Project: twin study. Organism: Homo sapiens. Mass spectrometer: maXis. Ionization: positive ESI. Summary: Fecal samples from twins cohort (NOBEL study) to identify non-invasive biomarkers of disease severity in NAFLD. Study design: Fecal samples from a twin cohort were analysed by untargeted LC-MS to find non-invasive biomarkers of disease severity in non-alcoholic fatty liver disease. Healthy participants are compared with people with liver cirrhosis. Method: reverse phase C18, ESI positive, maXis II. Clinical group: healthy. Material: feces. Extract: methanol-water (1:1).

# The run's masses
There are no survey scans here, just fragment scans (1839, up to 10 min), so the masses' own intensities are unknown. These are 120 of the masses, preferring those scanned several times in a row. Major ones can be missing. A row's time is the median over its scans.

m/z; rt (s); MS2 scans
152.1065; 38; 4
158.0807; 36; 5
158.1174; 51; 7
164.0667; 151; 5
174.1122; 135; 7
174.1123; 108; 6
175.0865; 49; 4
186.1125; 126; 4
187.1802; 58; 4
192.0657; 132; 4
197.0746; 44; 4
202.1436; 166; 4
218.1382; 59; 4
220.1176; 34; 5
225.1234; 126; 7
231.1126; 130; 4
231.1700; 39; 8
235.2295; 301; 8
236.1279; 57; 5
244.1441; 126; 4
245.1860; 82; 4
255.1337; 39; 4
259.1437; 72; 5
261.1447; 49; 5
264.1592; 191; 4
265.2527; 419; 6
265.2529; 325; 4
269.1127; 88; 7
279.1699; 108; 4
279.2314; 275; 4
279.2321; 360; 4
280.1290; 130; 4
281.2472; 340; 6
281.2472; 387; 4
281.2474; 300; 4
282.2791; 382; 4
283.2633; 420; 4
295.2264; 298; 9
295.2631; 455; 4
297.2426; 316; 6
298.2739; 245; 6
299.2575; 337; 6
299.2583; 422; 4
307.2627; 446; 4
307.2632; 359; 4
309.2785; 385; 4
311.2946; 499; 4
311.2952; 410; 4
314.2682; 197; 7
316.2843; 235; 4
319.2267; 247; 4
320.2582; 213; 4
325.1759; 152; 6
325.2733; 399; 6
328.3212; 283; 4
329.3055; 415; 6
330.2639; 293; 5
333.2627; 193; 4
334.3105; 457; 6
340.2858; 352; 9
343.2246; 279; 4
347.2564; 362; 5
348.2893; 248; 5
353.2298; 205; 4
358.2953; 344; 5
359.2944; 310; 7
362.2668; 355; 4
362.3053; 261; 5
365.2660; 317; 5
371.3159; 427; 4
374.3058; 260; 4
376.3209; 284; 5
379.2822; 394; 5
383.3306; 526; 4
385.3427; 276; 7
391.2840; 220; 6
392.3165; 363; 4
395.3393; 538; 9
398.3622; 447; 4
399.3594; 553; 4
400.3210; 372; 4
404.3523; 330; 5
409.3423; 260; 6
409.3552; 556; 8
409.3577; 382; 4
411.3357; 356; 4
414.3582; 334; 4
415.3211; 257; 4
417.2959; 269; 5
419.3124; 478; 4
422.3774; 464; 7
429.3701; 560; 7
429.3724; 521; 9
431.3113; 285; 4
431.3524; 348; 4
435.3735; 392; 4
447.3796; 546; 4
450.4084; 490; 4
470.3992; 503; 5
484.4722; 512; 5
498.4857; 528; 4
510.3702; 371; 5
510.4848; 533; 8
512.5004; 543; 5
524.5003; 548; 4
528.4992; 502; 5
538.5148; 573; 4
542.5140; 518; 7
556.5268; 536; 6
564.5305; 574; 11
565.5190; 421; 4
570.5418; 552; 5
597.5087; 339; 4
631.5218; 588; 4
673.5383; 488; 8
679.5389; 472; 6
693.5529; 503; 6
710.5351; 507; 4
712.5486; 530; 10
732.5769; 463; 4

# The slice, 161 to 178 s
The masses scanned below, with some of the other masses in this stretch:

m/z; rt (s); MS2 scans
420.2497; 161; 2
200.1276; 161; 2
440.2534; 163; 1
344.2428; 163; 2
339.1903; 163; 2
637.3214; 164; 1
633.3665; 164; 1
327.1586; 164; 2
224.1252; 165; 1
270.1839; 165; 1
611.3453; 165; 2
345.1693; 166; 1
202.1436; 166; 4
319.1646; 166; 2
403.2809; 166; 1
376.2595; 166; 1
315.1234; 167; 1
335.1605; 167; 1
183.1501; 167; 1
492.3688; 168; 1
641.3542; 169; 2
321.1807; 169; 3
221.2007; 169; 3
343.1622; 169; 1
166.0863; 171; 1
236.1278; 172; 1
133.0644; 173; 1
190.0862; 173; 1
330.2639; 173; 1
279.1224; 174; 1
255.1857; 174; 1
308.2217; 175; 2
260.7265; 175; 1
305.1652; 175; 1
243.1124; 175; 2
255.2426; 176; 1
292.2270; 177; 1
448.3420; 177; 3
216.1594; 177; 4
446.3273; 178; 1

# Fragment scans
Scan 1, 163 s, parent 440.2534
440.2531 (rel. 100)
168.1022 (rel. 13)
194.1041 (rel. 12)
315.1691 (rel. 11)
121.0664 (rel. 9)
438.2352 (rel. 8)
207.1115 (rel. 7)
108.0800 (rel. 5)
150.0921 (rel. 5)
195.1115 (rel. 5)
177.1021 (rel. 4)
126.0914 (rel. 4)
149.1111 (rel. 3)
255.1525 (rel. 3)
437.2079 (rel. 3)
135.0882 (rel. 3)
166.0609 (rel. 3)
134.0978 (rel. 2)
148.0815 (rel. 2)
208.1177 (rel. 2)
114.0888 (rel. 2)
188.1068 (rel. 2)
Ion C25H34N3O4+, likely [M+H]+ of C25H33N3O4; structure open. A better scan would help confirm this.
Candidates for C25H33N3O4 [M+H]+, with the chance of each:
  9% NCCCCN(CCCNC(=O)CCc1ccc(O)cc1)C(=O)C=Cc1ccc(O)cc1 (in silico)
  6% O=C(C=Cc1ccc(O)cc1)NCCCCNCCCNC(=O)CCc1ccc(O)cc1 (in silico)
  85% other
Peaks:
  108.0800: C7H10N+
  126.0914: C7H12NO+
  166.0609: C7H8N3O2+
  168.1022: C9H14NO2+
  177.1021: C10H13N2O+
  188.1068: C12H14NO+
  194.1041: C10H14N2O2+•
  195.1115: C10H15N2O2+
  207.1115: C11H15N2O2+
  315.1691: C18H23N2O3+
  440.2531: C25H34N3O4+ (precursor)

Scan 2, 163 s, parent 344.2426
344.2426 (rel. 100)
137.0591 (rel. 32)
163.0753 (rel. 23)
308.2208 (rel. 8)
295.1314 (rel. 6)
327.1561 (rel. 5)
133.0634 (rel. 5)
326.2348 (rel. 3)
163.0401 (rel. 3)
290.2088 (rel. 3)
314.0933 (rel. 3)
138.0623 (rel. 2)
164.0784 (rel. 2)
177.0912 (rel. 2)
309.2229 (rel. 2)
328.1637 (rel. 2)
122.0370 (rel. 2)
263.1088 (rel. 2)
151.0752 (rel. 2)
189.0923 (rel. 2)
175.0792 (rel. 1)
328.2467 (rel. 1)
Best ion formula, uncertain: C18H34NO5+.
Peaks:
  133.0634: C9H9O+
  137.0591: C8H9O2+
  151.0752: C9H11O2+
  163.0753: C10H11O2+
  177.0912: C11H13O2+
  308.2208: C18H30NO3+ (loss of 2 H2O)
  344.2426: C18H34NO5+ (precursor)

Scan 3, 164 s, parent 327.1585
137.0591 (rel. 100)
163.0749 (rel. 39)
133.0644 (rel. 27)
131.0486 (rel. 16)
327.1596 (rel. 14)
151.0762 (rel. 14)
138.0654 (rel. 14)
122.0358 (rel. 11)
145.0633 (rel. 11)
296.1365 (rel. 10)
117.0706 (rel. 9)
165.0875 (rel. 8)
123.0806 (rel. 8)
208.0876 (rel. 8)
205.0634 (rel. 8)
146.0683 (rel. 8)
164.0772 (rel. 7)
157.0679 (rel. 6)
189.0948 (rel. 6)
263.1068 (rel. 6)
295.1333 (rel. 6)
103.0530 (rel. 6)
Composition C20H23O4+; not identified further.
Peaks:
  103.0530: C8H7+
  117.0706: C9H9+
  122.0358: C7H6O2+•
  123.0806: C8H11O+
  131.0486: C9H7O+
  133.0644: C9H9O+
  137.0591: C8H9O2+
  163.0749: C10H11O2+
  263.1068: C18H15O2+
  295.1333: C19H19O3+ (loss of CH4O)
  327.1596: C20H23O4+ (precursor)

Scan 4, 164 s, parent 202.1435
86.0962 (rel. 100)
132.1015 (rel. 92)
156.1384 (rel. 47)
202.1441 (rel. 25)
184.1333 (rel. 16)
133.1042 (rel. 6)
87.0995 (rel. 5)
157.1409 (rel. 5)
Composition C10H20NO3+; not identified further. Class: Carboxylic acids and derivatives.
Peaks:
  86.0962: C5H12N+
  132.1015: C6H14NO2+ (loss of C4H6O)
  156.1384: C9H18NO+ (loss of CH2O2)
  184.1333: C10H18NO2+ (loss of H2O)
  202.1441: C10H20NO3+ (precursor)

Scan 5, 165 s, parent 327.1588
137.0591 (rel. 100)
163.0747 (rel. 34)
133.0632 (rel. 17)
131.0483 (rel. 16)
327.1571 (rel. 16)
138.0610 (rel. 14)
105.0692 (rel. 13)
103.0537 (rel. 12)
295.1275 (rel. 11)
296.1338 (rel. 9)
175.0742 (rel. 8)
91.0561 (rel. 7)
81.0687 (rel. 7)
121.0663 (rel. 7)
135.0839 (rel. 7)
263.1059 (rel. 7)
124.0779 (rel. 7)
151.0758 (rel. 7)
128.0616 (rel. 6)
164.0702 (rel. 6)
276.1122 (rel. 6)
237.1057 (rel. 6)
Composition C20H23O4+; not identified further.
Peaks:
  81.0687: C6H9+
  103.0537: C8H7+
  105.0692: C8H9+
  131.0483: C9H7O+
  137.0591: C8H9O2+
  151.0758: C9H11O2+
  163.0747: C10H11O2+
  175.0742: C11H11O2+
  263.1059: C18H15O2+
  327.1571: C20H23O4+ (precursor)

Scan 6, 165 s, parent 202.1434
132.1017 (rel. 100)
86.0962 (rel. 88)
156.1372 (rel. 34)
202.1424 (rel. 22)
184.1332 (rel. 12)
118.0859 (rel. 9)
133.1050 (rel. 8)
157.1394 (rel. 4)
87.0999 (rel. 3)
Composition C10H20NO3+; not identified further.
Peaks:
  86.0962: C5H12N+
  118.0859: C5H12NO2+ (loss of C5H8O)
  132.1017: C6H14NO2+ (loss of C4H6O)
  156.1372: C9H18NO+ (loss of CH2O2)
  184.1332: C10H18NO2+ (loss of H2O)
  202.1424: C10H20NO3+ (precursor)

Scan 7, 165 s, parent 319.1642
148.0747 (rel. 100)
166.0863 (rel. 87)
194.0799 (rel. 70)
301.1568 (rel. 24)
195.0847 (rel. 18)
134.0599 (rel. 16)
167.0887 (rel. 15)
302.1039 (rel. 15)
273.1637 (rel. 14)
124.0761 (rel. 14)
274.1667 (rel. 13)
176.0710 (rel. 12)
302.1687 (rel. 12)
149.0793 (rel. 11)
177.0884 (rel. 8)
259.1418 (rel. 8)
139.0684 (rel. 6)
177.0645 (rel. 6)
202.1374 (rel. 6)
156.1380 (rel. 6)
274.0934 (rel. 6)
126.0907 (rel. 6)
Ion C17H23N2O4+, likely [M+H]+ of C17H22N2O4; structure open.
Peaks:
  124.0761: C7H10NO+
  126.0907: C7H12NO+
  134.0599: C8H8NO+
  148.0747: C9H10NO+
  156.1380: C9H18NO+
  166.0863: C9H12NO2+
  176.0710: C10H10NO2+
  177.0645: C9H9N2O2+
  194.0799: C10H12NO3+
  259.1418: C15H19N2O2+ (loss of C2H4O2)
  274.1667: C16H22N2O2+•

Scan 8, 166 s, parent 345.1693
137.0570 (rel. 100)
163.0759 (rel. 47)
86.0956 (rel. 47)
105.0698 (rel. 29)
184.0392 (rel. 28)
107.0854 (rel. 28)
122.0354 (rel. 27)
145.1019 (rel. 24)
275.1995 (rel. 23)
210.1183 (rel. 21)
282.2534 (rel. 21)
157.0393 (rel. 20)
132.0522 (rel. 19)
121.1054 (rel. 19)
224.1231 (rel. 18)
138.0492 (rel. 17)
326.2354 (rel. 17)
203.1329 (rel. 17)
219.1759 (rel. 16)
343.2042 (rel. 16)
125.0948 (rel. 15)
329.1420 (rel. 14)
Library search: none. Formula: undetermined. Low-mass fragments fit 145.1019 C11H13+, 107.0854 C8H11+, 105.0698 C8H9+, 86.0956 C5H12N+. Possible markers: 86.0956 (leucine or isoleucine immonium).

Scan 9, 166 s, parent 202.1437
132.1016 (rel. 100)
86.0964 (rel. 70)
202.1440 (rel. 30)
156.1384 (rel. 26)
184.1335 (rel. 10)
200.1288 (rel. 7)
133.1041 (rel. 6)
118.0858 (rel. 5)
Composition C10H20NO3+; not identified further. Class: Carboxylic acids and derivatives.
Peaks:
  86.0964: C5H12N+
  118.0858: C5H12NO2+ (loss of C5H8O)
  132.1016: C6H14NO2+ (loss of C4H6O)
  156.1384: C9H18NO+ (loss of CH2O2)
  184.1335: C10H18NO2+ (loss of H2O)
  202.1440: C10H20NO3+ (precursor)

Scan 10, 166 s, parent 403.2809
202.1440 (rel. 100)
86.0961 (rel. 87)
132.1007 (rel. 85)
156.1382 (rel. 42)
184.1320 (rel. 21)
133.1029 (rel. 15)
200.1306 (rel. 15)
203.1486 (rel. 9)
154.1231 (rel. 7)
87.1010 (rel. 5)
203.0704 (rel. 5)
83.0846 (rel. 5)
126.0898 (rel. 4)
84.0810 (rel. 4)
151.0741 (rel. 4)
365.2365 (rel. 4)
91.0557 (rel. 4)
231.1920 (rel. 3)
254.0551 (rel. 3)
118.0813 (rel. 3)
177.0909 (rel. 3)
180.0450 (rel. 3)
Composition C20H39N2O6+; not identified further. Class: Carboxylic acids and derivatives.
Peaks:
  83.0846: C6H11+
  86.0961: C5H12N+
  132.1007: C6H14NO2+
  154.1231: C9H16NO+
  156.1382: C9H18NO+
  184.1320: C10H18NO2+
  200.1306: C13H16N2+•
  202.1440: C10H20NO3+
  203.0704: C12H11O3+

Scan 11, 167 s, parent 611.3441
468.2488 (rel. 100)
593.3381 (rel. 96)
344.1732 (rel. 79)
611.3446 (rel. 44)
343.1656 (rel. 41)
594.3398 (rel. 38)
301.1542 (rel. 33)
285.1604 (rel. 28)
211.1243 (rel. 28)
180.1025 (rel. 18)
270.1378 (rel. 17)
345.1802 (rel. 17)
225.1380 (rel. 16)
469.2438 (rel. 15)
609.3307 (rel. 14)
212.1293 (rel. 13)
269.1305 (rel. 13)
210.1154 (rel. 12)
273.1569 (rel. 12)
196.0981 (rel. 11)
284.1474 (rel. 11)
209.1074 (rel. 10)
Ion C33H47N4O7+, likely [M+H]+ of C33H46N4O7; structure open. Class: Tetrapyrroles and derivatives.
Peaks:
  180.1025: C10H14NO2+
  196.0981: C13H12N2+•
  209.1074: C14H13N2+
  210.1154: C14H14N2+•
  225.1380: C15H17N2+
  269.1305: C21H17+
  270.1378: C21H18+•
  285.1604: C17H21N2O2+
  301.1542: C17H21N2O3+
  343.1656: C19H23N2O4+
  344.1732: C22H22N3O+
  345.1802: C19H25N2O4+
  468.2488: C26H34N3O5+
  469.2438: C25H33N4O5+
  611.3446: C33H47N4O7+ (precursor)

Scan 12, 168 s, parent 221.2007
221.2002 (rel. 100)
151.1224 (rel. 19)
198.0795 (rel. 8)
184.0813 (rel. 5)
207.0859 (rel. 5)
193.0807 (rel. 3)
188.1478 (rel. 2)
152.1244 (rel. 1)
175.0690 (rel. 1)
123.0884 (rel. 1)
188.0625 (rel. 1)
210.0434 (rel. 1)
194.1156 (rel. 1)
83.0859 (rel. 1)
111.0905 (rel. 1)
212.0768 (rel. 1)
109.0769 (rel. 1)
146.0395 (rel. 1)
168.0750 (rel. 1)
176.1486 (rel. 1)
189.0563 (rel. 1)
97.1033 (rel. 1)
Ion C14H25N2+, likely [M+H]+ of C14H24N2; structure open.

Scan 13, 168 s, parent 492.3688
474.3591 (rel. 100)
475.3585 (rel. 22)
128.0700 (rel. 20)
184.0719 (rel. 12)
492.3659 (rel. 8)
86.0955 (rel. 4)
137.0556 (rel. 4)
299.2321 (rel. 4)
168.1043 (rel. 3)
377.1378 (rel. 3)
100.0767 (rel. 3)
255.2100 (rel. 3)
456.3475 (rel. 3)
Ion C29H50NO5+, likely [M+H]+ of C29H49NO5; structure open.
Peaks:
  86.0955: C5H12N+
  128.0700: C6H10NO2+
  474.3591: C29H48NO4+ (loss of H2O)
  492.3659: C29H50NO5+ (precursor)

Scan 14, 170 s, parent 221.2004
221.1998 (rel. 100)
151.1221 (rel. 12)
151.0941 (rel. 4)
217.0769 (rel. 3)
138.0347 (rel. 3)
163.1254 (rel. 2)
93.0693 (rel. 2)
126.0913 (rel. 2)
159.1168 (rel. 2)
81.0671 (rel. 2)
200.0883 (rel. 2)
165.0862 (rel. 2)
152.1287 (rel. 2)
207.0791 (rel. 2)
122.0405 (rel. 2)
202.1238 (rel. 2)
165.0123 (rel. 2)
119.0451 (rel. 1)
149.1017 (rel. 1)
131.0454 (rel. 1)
Best ion formula, uncertain: C14H25N2+. A better scan would help confirm this.

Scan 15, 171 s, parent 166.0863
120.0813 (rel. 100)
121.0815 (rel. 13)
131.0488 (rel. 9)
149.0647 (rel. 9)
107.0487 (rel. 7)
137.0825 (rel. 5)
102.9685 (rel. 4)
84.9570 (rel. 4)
Tentatively Phenylalanine, NC(Cc1ccccc1)C(=O)O or a related isomer (C9H11NO2, [M+H]+). Class: Carboxylic acids and derivatives.
Candidates for C9H11NO2 [M+H]+, with the chance of each:
  46% Phenylalanine, NC(Cc1ccccc1)C(=O)O
  54% other
Peaks:
  107.0487: C7H7O+ (loss of C2H5NO)
  120.0813: C8H10N+ (loss of CH2O2)
  131.0488: C9H7O+ (loss of H2O + NH3)

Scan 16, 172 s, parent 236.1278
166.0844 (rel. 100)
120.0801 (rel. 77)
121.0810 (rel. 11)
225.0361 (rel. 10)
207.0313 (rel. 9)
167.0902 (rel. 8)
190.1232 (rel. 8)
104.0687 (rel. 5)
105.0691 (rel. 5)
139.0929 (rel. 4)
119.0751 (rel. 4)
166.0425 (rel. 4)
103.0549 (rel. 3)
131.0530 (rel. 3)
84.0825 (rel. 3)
Composition C13H18NO3+; not identified further. A better scan would help confirm this. Much of the strong signal is not assigned to this ion.

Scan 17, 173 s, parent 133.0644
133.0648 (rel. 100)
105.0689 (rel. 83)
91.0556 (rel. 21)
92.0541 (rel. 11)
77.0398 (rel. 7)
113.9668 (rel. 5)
Composition C9H9O+; not identified further. A better scan would help confirm this.
Peaks:
  105.0689: C8H9+ (loss of CO)
  133.0648: C9H9O+ (precursor)

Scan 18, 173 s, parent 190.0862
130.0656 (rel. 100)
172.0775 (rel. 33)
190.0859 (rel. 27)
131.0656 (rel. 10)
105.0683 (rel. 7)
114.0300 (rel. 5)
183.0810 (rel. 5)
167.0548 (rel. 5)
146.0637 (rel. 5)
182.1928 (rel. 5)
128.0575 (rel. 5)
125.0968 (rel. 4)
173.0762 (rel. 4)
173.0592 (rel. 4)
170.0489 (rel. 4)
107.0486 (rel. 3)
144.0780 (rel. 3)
Ion C11H12NO2+, likely [M+H]+ of C11H11NO2; structure open.
Candidates for C11H11NO2 [M+H]+, with the chance of each:
  33% Indole-3-propionic acid, O=C(O)CCc1c[nH]c2ccccc12
  67% other
Peaks:
  130.0656: C9H8N+ (loss of C2H4O2)
  190.0859: C11H12NO2+ (precursor)

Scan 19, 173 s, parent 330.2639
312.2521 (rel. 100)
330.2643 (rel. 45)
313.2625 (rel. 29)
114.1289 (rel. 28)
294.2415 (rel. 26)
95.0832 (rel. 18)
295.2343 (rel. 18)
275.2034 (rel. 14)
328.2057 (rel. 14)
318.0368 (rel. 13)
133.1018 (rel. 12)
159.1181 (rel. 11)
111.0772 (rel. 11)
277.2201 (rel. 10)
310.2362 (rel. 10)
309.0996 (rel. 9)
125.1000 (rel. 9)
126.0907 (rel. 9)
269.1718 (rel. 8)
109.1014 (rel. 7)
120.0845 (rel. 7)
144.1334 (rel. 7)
Composition C18H36NO4+; not identified further.
Peaks:
  109.1014: C8H13+
  126.0907: C7H12NO+
  133.1018: C10H13+
  294.2415: C18H32NO2+ (loss of 2 H2O)
  312.2521: C18H34NO3+ (loss of H2O)
  330.2643: C18H36NO4+ (precursor)

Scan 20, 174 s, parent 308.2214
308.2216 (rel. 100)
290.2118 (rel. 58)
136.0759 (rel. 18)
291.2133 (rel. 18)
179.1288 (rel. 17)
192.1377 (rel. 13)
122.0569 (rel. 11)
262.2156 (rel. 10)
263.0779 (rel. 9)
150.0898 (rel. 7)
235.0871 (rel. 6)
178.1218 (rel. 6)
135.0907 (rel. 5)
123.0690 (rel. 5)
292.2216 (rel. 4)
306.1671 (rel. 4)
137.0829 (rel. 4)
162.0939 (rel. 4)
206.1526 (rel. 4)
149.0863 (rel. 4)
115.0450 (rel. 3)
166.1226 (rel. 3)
Ion C18H30NO3+, likely [M+H]+ of C18H29NO3; structure open. A better scan would help confirm this.
Candidates for C18H29NO3 [M+H]+, with the chance of each:
  12% 1-hydroxy-12-(5-hydroxy-6-methylpyridin-2-yl)dodecan-6-one, Cc1nc(CCCCCCC(=O)CCCCCO)ccc1O
  88% other
Peaks:
  136.0759: C8H10NO+
  166.1226: C10H16NO+
  178.1218: C11H16NO+
  179.1288: C11H17NO+•
  192.1377: C12H18NO+
  206.1526: C13H20NO+
  262.2156: C17H28NO+ (loss of CH2O2)
  290.2118: C18H28NO2+ (loss of H2O)
  308.2216: C18H30NO3+ (precursor)

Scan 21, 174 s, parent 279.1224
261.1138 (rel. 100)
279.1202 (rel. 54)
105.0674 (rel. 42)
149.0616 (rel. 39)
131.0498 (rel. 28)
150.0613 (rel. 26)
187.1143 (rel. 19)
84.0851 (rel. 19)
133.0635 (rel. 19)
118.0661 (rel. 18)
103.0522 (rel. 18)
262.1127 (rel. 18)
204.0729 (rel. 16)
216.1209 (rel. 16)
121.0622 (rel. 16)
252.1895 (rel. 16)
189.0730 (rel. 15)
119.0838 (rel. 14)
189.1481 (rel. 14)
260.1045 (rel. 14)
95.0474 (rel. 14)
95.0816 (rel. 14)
Ion C15H19O5+, likely [M+H]+ of C15H18O5; structure open. Much of the strong signal is not assigned to this ion.

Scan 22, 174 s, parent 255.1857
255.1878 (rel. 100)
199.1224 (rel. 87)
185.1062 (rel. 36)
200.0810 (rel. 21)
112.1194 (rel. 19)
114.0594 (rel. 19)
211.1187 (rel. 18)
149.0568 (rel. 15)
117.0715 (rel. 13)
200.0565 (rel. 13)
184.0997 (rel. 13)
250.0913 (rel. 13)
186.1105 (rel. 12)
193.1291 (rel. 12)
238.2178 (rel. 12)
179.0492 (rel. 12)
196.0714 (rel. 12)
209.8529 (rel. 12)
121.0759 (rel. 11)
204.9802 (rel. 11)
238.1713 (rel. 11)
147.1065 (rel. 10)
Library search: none. Ranked ion formulas (unconfirmed): C17H23N2+, score 0.25. Losses from the precursor: C4H8 to 199.1224.

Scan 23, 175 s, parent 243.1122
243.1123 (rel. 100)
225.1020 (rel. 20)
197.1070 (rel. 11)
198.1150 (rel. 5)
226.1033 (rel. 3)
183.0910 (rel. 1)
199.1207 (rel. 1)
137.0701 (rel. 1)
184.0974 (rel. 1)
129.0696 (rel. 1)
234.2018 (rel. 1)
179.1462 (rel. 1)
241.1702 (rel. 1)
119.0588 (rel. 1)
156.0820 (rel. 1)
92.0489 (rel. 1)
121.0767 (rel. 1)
Best ion formula, uncertain: C14H15N2O2+. A better scan would help confirm this.
Peaks:
  129.0696: C10H9+
  137.0701: C7H9N2O+
  183.0910: C12H11N2+ (loss of C2H4O2)
  197.1070: C13H13N2+ (loss of CH2O2)
  198.1150: C13H14N2+•
  225.1020: C14H13N2O+ (loss of H2O)
  243.1123: C14H15N2O2+ (precursor)

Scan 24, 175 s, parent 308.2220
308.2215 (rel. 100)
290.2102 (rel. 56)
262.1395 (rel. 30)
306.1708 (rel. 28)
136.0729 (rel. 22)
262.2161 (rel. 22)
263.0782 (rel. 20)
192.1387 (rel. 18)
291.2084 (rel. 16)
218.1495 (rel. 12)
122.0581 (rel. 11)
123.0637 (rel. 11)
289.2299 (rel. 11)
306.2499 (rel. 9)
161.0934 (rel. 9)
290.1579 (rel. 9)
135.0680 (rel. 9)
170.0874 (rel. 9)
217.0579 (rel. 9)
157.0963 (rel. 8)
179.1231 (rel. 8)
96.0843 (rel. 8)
Ion C18H30NO3+, likely [M+H]+ of C18H29NO3; structure open.

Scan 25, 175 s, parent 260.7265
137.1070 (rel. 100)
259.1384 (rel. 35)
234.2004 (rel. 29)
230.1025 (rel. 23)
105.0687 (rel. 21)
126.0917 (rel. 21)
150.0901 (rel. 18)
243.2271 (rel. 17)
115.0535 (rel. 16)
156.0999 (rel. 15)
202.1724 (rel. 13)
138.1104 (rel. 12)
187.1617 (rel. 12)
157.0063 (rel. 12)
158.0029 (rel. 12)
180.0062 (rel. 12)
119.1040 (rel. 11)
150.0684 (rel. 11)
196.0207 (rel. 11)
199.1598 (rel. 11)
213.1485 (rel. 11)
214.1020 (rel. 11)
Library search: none. Formula: undetermined.

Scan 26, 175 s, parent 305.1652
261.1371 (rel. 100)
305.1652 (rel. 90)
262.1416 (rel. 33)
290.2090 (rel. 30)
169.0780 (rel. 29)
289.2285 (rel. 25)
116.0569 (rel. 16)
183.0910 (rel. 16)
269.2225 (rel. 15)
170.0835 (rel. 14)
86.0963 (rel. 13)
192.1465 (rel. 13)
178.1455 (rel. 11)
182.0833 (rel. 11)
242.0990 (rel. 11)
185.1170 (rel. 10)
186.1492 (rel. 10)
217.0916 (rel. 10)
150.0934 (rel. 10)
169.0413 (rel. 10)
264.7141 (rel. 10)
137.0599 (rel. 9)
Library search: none. Formula: undetermined. Low-mass fragments fit 86.0963 C5H12N+.

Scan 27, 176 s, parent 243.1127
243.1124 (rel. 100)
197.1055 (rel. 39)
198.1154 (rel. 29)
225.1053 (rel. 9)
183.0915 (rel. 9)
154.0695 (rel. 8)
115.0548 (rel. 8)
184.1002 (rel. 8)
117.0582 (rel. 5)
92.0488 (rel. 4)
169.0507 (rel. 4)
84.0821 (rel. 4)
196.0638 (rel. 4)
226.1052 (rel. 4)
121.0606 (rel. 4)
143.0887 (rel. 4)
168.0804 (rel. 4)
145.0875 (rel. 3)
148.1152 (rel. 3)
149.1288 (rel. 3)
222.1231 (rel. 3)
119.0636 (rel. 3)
Ion C14H15N2O2+, likely [M+H]+ of C14H14N2O2; structure open.
Peaks:
  92.0488: C6H6N+
  115.0548: C9H7+
  168.0804: C12H10N+ (loss of C2H5NO2)
  169.0507: C11H7NO+•
  183.0915: C12H11N2+ (loss of C2H4O2)
  184.1002: C12H12N2+•
  197.1055: C13H13N2+ (loss of CH2O2)
  198.1154: C13H14N2+•
  243.1124: C14H15N2O2+ (precursor)

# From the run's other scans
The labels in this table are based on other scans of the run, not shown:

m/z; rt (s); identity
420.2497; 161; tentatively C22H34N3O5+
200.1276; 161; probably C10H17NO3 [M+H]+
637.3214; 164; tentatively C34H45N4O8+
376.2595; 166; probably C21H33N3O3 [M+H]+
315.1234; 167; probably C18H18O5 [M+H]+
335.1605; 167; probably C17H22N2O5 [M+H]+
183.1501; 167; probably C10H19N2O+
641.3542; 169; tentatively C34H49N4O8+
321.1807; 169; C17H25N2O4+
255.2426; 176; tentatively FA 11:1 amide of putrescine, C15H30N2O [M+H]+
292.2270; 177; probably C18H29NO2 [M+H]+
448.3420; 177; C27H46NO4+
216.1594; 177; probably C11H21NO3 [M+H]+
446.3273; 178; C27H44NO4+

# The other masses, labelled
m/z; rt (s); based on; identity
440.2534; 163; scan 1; probably C25H33N3O4 [M+H]+
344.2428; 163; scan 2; tentatively C18H34NO5+
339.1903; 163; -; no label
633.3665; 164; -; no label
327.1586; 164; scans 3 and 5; C20H23O4+
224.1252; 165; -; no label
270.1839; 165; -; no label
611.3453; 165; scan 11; probably C33H46N4O7 [M+H]+
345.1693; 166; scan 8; no label
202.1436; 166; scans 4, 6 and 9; C10H20NO3+
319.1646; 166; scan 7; probably C17H22N2O4 [M+H]+
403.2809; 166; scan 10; C20H39N2O6+
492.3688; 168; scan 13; probably C29H49NO5 [M+H]+
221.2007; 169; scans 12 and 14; probably C14H24N2 [M+H]+
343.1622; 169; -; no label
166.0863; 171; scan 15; tentatively Phenylalanine or an isomer, C9H11NO2 [M+H]+
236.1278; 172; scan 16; probably C13H18NO3+ (the spectrum may be mixed)
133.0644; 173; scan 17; probably C9H9O+
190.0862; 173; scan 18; probably C11H11NO2 [M+H]+
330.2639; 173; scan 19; C18H36NO4+
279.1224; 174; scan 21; probably C15H18O5 [M+H]+ (the spectrum may be mixed)
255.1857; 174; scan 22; no label
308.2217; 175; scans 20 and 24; probably C18H29NO3 [M+H]+
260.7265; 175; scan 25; no label
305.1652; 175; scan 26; no label
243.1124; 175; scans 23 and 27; probably C14H14N2O2 [M+H]+